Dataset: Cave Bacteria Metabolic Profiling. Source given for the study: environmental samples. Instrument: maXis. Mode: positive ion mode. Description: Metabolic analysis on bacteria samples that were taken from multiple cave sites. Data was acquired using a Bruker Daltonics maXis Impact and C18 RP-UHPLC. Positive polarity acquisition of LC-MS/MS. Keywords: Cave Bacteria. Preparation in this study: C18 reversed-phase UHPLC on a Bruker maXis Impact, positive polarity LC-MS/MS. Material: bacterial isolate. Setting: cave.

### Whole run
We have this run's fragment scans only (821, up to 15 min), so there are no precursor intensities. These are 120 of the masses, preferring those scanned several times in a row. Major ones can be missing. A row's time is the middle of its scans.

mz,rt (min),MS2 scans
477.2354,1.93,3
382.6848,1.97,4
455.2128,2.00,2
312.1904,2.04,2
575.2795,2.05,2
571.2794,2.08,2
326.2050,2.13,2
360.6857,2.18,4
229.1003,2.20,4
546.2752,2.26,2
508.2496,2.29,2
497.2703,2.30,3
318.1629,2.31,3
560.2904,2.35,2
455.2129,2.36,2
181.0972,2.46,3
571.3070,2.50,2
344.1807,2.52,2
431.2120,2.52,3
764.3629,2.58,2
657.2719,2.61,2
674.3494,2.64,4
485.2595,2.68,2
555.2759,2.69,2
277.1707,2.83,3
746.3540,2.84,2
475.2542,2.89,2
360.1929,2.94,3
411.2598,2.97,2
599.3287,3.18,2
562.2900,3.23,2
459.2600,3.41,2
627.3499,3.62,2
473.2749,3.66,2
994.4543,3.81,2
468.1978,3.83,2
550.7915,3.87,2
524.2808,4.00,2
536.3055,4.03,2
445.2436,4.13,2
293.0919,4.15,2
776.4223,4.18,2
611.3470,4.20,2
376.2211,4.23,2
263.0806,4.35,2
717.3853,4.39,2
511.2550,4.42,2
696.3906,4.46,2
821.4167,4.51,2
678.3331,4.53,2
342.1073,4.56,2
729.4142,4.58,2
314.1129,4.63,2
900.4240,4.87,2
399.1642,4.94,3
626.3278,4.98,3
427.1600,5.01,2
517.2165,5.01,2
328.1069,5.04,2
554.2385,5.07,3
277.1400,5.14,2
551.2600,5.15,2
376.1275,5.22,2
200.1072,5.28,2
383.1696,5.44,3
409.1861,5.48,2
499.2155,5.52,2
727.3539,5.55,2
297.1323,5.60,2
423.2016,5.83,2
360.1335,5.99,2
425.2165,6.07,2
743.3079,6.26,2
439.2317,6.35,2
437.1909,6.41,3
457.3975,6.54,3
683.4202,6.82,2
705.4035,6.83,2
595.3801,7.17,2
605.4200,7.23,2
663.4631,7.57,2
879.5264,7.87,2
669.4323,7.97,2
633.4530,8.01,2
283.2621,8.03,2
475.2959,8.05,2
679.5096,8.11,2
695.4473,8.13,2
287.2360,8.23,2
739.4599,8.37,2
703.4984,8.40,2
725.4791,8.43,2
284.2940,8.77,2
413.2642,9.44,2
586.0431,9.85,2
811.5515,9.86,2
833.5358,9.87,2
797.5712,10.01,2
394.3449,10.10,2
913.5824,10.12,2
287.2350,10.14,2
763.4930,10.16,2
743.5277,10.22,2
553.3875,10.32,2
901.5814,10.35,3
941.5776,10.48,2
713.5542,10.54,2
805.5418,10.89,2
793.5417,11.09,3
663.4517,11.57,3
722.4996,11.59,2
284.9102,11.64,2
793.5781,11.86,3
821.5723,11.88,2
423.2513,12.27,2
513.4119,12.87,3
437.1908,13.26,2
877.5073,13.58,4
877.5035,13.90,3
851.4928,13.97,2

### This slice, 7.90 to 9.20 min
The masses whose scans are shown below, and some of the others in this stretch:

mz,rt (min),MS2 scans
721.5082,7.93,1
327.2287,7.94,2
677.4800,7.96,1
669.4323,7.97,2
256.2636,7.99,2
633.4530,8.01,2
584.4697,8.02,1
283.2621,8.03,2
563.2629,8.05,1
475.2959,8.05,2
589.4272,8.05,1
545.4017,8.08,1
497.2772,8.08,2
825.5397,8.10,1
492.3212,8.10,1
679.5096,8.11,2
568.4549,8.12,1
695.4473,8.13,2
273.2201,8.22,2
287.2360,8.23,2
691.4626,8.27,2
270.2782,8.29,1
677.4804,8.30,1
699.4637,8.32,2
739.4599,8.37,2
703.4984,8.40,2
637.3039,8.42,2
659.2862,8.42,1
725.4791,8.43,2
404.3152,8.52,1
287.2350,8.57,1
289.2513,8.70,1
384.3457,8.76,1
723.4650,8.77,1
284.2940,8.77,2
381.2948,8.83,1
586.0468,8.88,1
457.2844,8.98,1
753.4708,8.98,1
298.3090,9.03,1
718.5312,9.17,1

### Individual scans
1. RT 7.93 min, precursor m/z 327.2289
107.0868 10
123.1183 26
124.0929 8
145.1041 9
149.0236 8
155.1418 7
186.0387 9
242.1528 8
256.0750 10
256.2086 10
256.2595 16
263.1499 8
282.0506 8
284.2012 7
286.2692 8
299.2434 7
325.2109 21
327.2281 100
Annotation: The ion is C20H32NaO2+. This ion alone may not settle the call.

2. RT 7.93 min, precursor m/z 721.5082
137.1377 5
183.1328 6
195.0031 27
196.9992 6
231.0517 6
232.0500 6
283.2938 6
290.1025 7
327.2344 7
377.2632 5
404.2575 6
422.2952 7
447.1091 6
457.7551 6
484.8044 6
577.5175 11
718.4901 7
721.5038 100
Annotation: Tentative composition C38H74O10P+. A better scan would help confirm this.

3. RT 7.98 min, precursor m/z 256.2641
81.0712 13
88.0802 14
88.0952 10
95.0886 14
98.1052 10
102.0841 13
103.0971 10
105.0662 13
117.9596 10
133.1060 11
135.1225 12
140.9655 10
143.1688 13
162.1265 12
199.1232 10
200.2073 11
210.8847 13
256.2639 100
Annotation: Tentative composition C16H34NO+. A better scan would help confirm this. Much of the strong signal is not assigned to this ion.

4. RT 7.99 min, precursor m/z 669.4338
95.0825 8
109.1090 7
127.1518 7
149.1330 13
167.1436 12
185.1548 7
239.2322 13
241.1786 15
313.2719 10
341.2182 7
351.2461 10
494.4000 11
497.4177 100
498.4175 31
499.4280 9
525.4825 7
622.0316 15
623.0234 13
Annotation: Candidate ion formulas, none certain: C38H62NaO8+ 0.08.

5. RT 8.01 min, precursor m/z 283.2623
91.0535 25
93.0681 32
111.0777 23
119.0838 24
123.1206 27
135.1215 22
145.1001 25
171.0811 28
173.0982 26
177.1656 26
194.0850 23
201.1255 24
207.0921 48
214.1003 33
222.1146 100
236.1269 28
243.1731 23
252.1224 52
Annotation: Tentative composition C18H35O2+. A better scan would help confirm this. Much of the strong signal is not assigned to this ion.

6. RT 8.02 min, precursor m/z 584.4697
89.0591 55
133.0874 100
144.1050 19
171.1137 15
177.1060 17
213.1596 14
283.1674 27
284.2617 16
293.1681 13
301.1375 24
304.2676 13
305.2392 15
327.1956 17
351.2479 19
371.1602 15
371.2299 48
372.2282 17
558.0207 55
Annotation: Tentative composition C30H66NO9+. A better scan would help confirm this.

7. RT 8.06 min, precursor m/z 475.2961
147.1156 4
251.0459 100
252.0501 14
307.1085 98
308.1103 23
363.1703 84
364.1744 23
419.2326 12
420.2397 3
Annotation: C28H44O4P+; most likely C28H43O4P as [M+H]+. No structure assigned. Likely class: Organic phosphoric acids and derivatives.
Fragment ions:
- m/z 419.2326 C24H36O4P+
- m/z 363.1703 C20H28O4P+
- m/z 307.1085 C16H20O4P+
- m/z 251.0459 C12H12O4P+
- m/z 147.1156 C11H15+

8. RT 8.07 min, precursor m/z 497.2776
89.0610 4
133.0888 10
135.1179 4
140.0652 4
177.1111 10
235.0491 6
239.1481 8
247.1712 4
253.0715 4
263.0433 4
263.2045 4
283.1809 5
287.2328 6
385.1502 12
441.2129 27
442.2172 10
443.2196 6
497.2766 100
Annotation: Elutes with scan 7, and the two masses fit one molecule, C28H43O4P, as [M+H]+ there and [M+Na]+ here. The ion is then C28H43NaO4P+.

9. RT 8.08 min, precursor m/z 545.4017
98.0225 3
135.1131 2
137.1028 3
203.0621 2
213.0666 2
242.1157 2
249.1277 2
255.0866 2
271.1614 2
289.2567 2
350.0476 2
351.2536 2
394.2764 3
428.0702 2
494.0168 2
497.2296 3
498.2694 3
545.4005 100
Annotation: Tentative composition C28H58NaO8+. This ion alone may not settle the call.

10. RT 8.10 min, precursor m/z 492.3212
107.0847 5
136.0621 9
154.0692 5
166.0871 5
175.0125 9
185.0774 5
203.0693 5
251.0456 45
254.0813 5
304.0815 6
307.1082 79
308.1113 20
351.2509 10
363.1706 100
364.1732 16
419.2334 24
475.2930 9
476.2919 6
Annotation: Comes out with scan 7, and together they fit one molecule, C28H43O4P, as [M+H]+ there and [M+NH4]+ here. [M+NH4]+ of C28H43O4P; best candidate, uncertain: bis(2,4-ditert-butylphenyl) hydrogen phosphate, CC(C)(C)c1ccc(OP(=O)(O)Oc2ccc(C(C)(C)C)cc2C(C)(C)C)c(C(C)(C)C)c1. Likely class: Organic phosphoric acids and derivatives.
Chance of each structure for C28H43O4P [M+NH4]+:
- bis(2,4-ditert-butylphenyl) hydrogen phosphate, CC(C)(C)c1ccc(OP(=O)(O)Oc2ccc(C(C)(C)C)cc2C(C)(C)C)c(C(C)(C)C)c1: 0.59
- bis(2,6-ditert-butylphenyl) hydrogen phosphate, CC(C)(C)c1cccc(C(C)(C)C)c1OP(=O)(O)Oc1c(C(C)(C)C)cccc1C(C)(C)C: 0.04
- bis(3,5-ditert-butylphenyl) hydrogen phosphate, CC(C)(C)c1cc(OP(=O)(O)Oc2cc(C(C)(C)C)cc(C(C)(C)C)c2)cc(C(C)(C)C)c1: 0.03
- other: 0.34
Fragment ions:
- m/z 476.2919 C27H43NO4P+
- m/z 475.2930 C28H44O4P+
- m/z 419.2334 C24H36O4P+
- m/z 363.1706 C20H28O4P+
- m/z 307.1082 C16H20O4P+
- m/z 251.0456 C12H12O4P+
- m/z 107.0847 C8H11+

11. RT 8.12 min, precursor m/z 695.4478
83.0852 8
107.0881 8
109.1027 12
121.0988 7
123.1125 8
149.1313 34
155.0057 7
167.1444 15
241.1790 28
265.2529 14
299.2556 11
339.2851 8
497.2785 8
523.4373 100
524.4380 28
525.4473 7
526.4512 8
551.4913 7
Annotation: Fragments with one fitting formula: 109.1027 C8H13+, 83.0852 C6H11+.

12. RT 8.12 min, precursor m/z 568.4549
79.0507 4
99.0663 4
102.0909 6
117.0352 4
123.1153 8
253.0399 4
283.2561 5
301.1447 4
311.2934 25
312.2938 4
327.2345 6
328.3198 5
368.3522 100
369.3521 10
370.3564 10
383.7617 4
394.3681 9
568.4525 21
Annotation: C33H62NO6+; most likely C33H61NO6 as [M+H]+. No structure assigned.
Chance of each structure for C33H61NO6 [M+H]+:
- CCCCCCCCCCCCCCCCCC(=O)OCCN1C(C)(C)CC(OC(=O)CCC(=O)O)CC1(C)C (in silico): 0.21
- other: 0.79
Fragment ions:
- m/z 568.4525 precursor
- m/z 394.3681 C25H48NO2+
- m/z 368.3522 C23H46NO2+
- m/z 328.3198 C20H42NO2+
- m/z 311.2934 C20H39O2+
- m/z 123.1153 C9H15+
- m/z 102.0909 C5H12NO+

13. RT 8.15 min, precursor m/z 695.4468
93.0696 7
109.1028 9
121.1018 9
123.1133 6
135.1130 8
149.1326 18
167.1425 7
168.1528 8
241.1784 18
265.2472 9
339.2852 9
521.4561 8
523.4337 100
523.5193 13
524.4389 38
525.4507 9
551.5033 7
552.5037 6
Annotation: Fragments with one fitting formula: 121.1018 C9H13+, 109.1028 C8H13+.

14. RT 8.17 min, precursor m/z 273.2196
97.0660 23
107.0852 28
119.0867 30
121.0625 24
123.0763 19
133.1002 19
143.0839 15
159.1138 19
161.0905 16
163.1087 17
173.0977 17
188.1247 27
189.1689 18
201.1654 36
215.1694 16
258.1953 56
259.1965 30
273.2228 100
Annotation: The ion is C19H29O+. A better scan would help confirm this.

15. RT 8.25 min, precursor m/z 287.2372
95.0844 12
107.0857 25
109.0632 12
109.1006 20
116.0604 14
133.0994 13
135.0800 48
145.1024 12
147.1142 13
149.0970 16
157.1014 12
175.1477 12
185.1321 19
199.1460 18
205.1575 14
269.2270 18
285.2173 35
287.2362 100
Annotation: C20H31O+; most likely C20H30O as [M+H]+. No structure assigned.
Fragment ions:
- m/z 287.2362 precursor
- m/z 269.2270 C20H29+
- m/z 205.1575 C14H21O+
- m/z 199.1460 C15H19+
- m/z 185.1321 C14H17+
- m/z 175.1477 C13H19+
- m/z 157.1014 C12H13+
- m/z 149.0970 C10H13O+
- m/z 145.1024 C11H13+
- m/z 135.0800 C9H11O+
- m/z 133.0994 C10H13+
- m/z 109.1006 C8H13+
- m/z 109.0632 C7H9O+
- m/z 107.0857 C8H11+
- m/z 95.0844 C7H11+

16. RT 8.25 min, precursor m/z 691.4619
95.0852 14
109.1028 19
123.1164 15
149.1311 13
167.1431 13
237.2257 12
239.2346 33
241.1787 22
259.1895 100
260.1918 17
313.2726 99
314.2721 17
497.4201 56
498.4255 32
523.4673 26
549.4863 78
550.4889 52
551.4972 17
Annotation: Fragments with one fitting formula: 109.1028 C8H13+.

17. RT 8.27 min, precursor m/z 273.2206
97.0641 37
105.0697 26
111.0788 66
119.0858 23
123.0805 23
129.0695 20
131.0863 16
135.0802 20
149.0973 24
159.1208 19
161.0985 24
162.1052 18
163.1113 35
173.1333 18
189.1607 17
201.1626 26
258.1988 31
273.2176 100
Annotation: Unassigned.

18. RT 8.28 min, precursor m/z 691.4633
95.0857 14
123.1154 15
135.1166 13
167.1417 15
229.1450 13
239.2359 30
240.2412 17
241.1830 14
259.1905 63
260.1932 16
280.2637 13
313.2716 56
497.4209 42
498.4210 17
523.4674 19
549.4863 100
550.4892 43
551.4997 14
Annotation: Unknown.

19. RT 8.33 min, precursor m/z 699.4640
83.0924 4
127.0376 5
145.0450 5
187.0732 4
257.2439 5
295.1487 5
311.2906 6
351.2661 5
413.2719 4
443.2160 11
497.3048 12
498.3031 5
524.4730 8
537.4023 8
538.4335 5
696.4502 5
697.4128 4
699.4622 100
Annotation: Unknown.

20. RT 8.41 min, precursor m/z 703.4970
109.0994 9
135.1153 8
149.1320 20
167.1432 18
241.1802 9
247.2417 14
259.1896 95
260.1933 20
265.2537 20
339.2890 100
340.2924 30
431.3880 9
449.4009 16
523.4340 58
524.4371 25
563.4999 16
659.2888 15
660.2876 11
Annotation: Mass differences fit C6H12O6 to 523.4340.

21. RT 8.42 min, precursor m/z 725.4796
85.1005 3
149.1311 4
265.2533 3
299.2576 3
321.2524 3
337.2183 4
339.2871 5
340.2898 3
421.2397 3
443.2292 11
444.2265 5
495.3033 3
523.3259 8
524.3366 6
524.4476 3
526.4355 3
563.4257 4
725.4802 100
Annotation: Mass differences fit C6H10O5 to 563.4257. Fragments with one fitting formula: 85.1005 C6H13+.

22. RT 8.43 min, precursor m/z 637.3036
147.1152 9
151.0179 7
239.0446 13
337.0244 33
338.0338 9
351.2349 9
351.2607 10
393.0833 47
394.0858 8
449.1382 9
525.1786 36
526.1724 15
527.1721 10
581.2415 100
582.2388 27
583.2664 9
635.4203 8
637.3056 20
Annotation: Tentative composition C23H46N6NaO13+.
Chance of each structure for C23H46N6O13 [M+Na]+:
- Neomycin, NCC1OC(OC2C(CO)OC(OC3C(O)C(N)CC(N)C3OC3OC(CN)C(O)C(O)C3N)C2O)C(N)C(O)C1O: 0.19
- other: 0.81
Fragment ions:
- m/z 637.3056 precursor
- m/z 581.2415 C19H38N6NaO13+
- m/z 525.1786 C15H30N6NaO13+

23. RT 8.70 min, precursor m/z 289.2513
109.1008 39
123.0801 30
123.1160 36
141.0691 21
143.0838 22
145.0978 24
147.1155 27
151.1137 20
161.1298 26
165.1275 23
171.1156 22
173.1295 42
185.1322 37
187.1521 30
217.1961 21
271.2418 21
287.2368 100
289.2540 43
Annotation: The ion is C20H33O+. Much of the strong signal is not assigned to this ion.

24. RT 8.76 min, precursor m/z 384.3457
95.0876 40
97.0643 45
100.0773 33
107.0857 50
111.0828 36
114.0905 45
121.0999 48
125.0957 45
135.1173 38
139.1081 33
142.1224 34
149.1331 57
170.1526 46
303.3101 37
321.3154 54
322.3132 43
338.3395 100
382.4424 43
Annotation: Tentative composition C23H46NO3+.
Fragment ions:
- m/z 338.3395 C22H44NO+
- m/z 322.3132 C21H40NO+
- m/z 321.3154 C22H41O+
- m/z 170.1526 C10H20NO+
- m/z 149.1331 C11H17+
- m/z 142.1224 C8H16NO+
- m/z 135.1173 C10H15+
- m/z 125.0957 C8H13O+
- m/z 121.0999 C9H13+
- m/z 114.0905 C6H12NO+
- m/z 107.0857 C8H11+
- m/z 100.0773 C5H10NO+
- m/z 97.0643 C6H9O+

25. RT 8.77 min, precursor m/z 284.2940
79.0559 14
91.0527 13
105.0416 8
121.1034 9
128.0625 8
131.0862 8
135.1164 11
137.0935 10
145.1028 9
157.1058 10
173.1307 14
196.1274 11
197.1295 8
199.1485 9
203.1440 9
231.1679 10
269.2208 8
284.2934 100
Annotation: Tentative composition C18H38NO+. A better scan would help confirm this.

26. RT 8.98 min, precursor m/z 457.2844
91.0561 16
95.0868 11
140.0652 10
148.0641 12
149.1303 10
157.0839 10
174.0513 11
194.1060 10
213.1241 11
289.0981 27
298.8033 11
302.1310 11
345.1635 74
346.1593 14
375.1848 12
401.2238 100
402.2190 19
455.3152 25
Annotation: Mass differences fit C4H8 to 401.2238. Fragments with one fitting formula: 95.0868 C7H11+.

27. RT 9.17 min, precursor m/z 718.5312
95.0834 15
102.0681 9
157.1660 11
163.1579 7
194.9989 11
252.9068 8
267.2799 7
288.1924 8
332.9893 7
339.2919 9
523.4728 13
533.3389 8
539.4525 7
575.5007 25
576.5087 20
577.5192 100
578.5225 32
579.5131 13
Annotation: C39H77NO8P+; most likely C39H76NO8P as [M+H]+. No structure assigned. Likely class: Glycerophospholipids.
Fragment ions:
- m/z 579.5131 C33H72O5P+
- m/z 577.5192 C37H69O4+
- m/z 576.5087 C33H71NO4P+
- m/z 523.4728 C33H63O4+
- m/z 339.2919 C21H39O3+

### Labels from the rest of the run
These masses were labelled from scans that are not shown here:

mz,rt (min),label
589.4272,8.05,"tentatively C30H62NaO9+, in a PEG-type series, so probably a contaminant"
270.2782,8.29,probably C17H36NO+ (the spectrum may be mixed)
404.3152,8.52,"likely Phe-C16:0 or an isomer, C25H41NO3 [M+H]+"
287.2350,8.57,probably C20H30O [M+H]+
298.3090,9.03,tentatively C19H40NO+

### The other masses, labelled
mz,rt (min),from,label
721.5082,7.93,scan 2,"tentatively C38H74O10P+, in a PEG-type series, so probably a contaminant"
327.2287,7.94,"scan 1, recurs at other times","probably C20H32NaO2+ (perhaps background, or a peak's tail)"
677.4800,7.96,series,"likely an ethoxylated polymer, in a series with steps of C2H4O"
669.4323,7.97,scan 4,unlabelled
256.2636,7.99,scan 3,tentatively C16H34NO+ (the spectrum may be mixed)
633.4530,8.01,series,"likely an ethoxylated polymer, in a series with steps of C2H4O"
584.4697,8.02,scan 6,tentatively C30H66NO9+
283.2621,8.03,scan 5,tentatively C18H35O2+ (the spectrum may be mixed)
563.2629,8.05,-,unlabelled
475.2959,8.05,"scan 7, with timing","probably [M+H]+ of the molecule that gives 492.3212 (C28H43O4P), usually a lab contaminant"
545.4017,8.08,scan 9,"tentatively C28H58NaO8+, in a PEG-type series, so probably a contaminant"
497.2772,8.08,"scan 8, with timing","probably [M+Na]+ of the molecule that gives 492.3212 (C28H43O4P), usually a lab contaminant"
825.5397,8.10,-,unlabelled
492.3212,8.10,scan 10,"tentatively bis(2,4-ditert-butylphenyl) hydrogen phosphate, C28H43O4P [M+NH4]+, usually a lab contaminant"
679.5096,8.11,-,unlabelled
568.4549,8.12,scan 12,probably C33H61NO6 [M+H]+
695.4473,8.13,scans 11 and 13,unlabelled
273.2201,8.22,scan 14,probably C19H29O+
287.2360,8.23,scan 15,probably C20H30O [M+H]+
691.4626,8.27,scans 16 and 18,unlabelled
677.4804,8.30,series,"likely an ethoxylated polymer, in a series with steps of C2H4O"
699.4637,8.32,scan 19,unlabelled
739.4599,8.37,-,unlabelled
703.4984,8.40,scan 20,unlabelled
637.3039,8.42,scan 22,tentatively C23H46N6NaO13+
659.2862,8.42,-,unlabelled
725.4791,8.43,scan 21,unlabelled
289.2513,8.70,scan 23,probably C20H33O+ (the spectrum may be mixed)
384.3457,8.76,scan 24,tentatively C23H46NO3+
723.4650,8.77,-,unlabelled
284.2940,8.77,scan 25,tentatively C18H38NO+
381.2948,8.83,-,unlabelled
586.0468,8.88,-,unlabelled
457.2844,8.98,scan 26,unlabelled
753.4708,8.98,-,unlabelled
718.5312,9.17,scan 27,probably C39H76NO8P [M+H]+

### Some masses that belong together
- At 8.10 min, 3 masses probably come from one molecule, tentatively bis(2,4-ditert-butylphenyl) hydrogen phosphate (C28H43O4P), usually a lab contaminant: 492.3212 [M+NH4]+, 475.2959 [M+H]+ and 497.2772 [M+Na]+.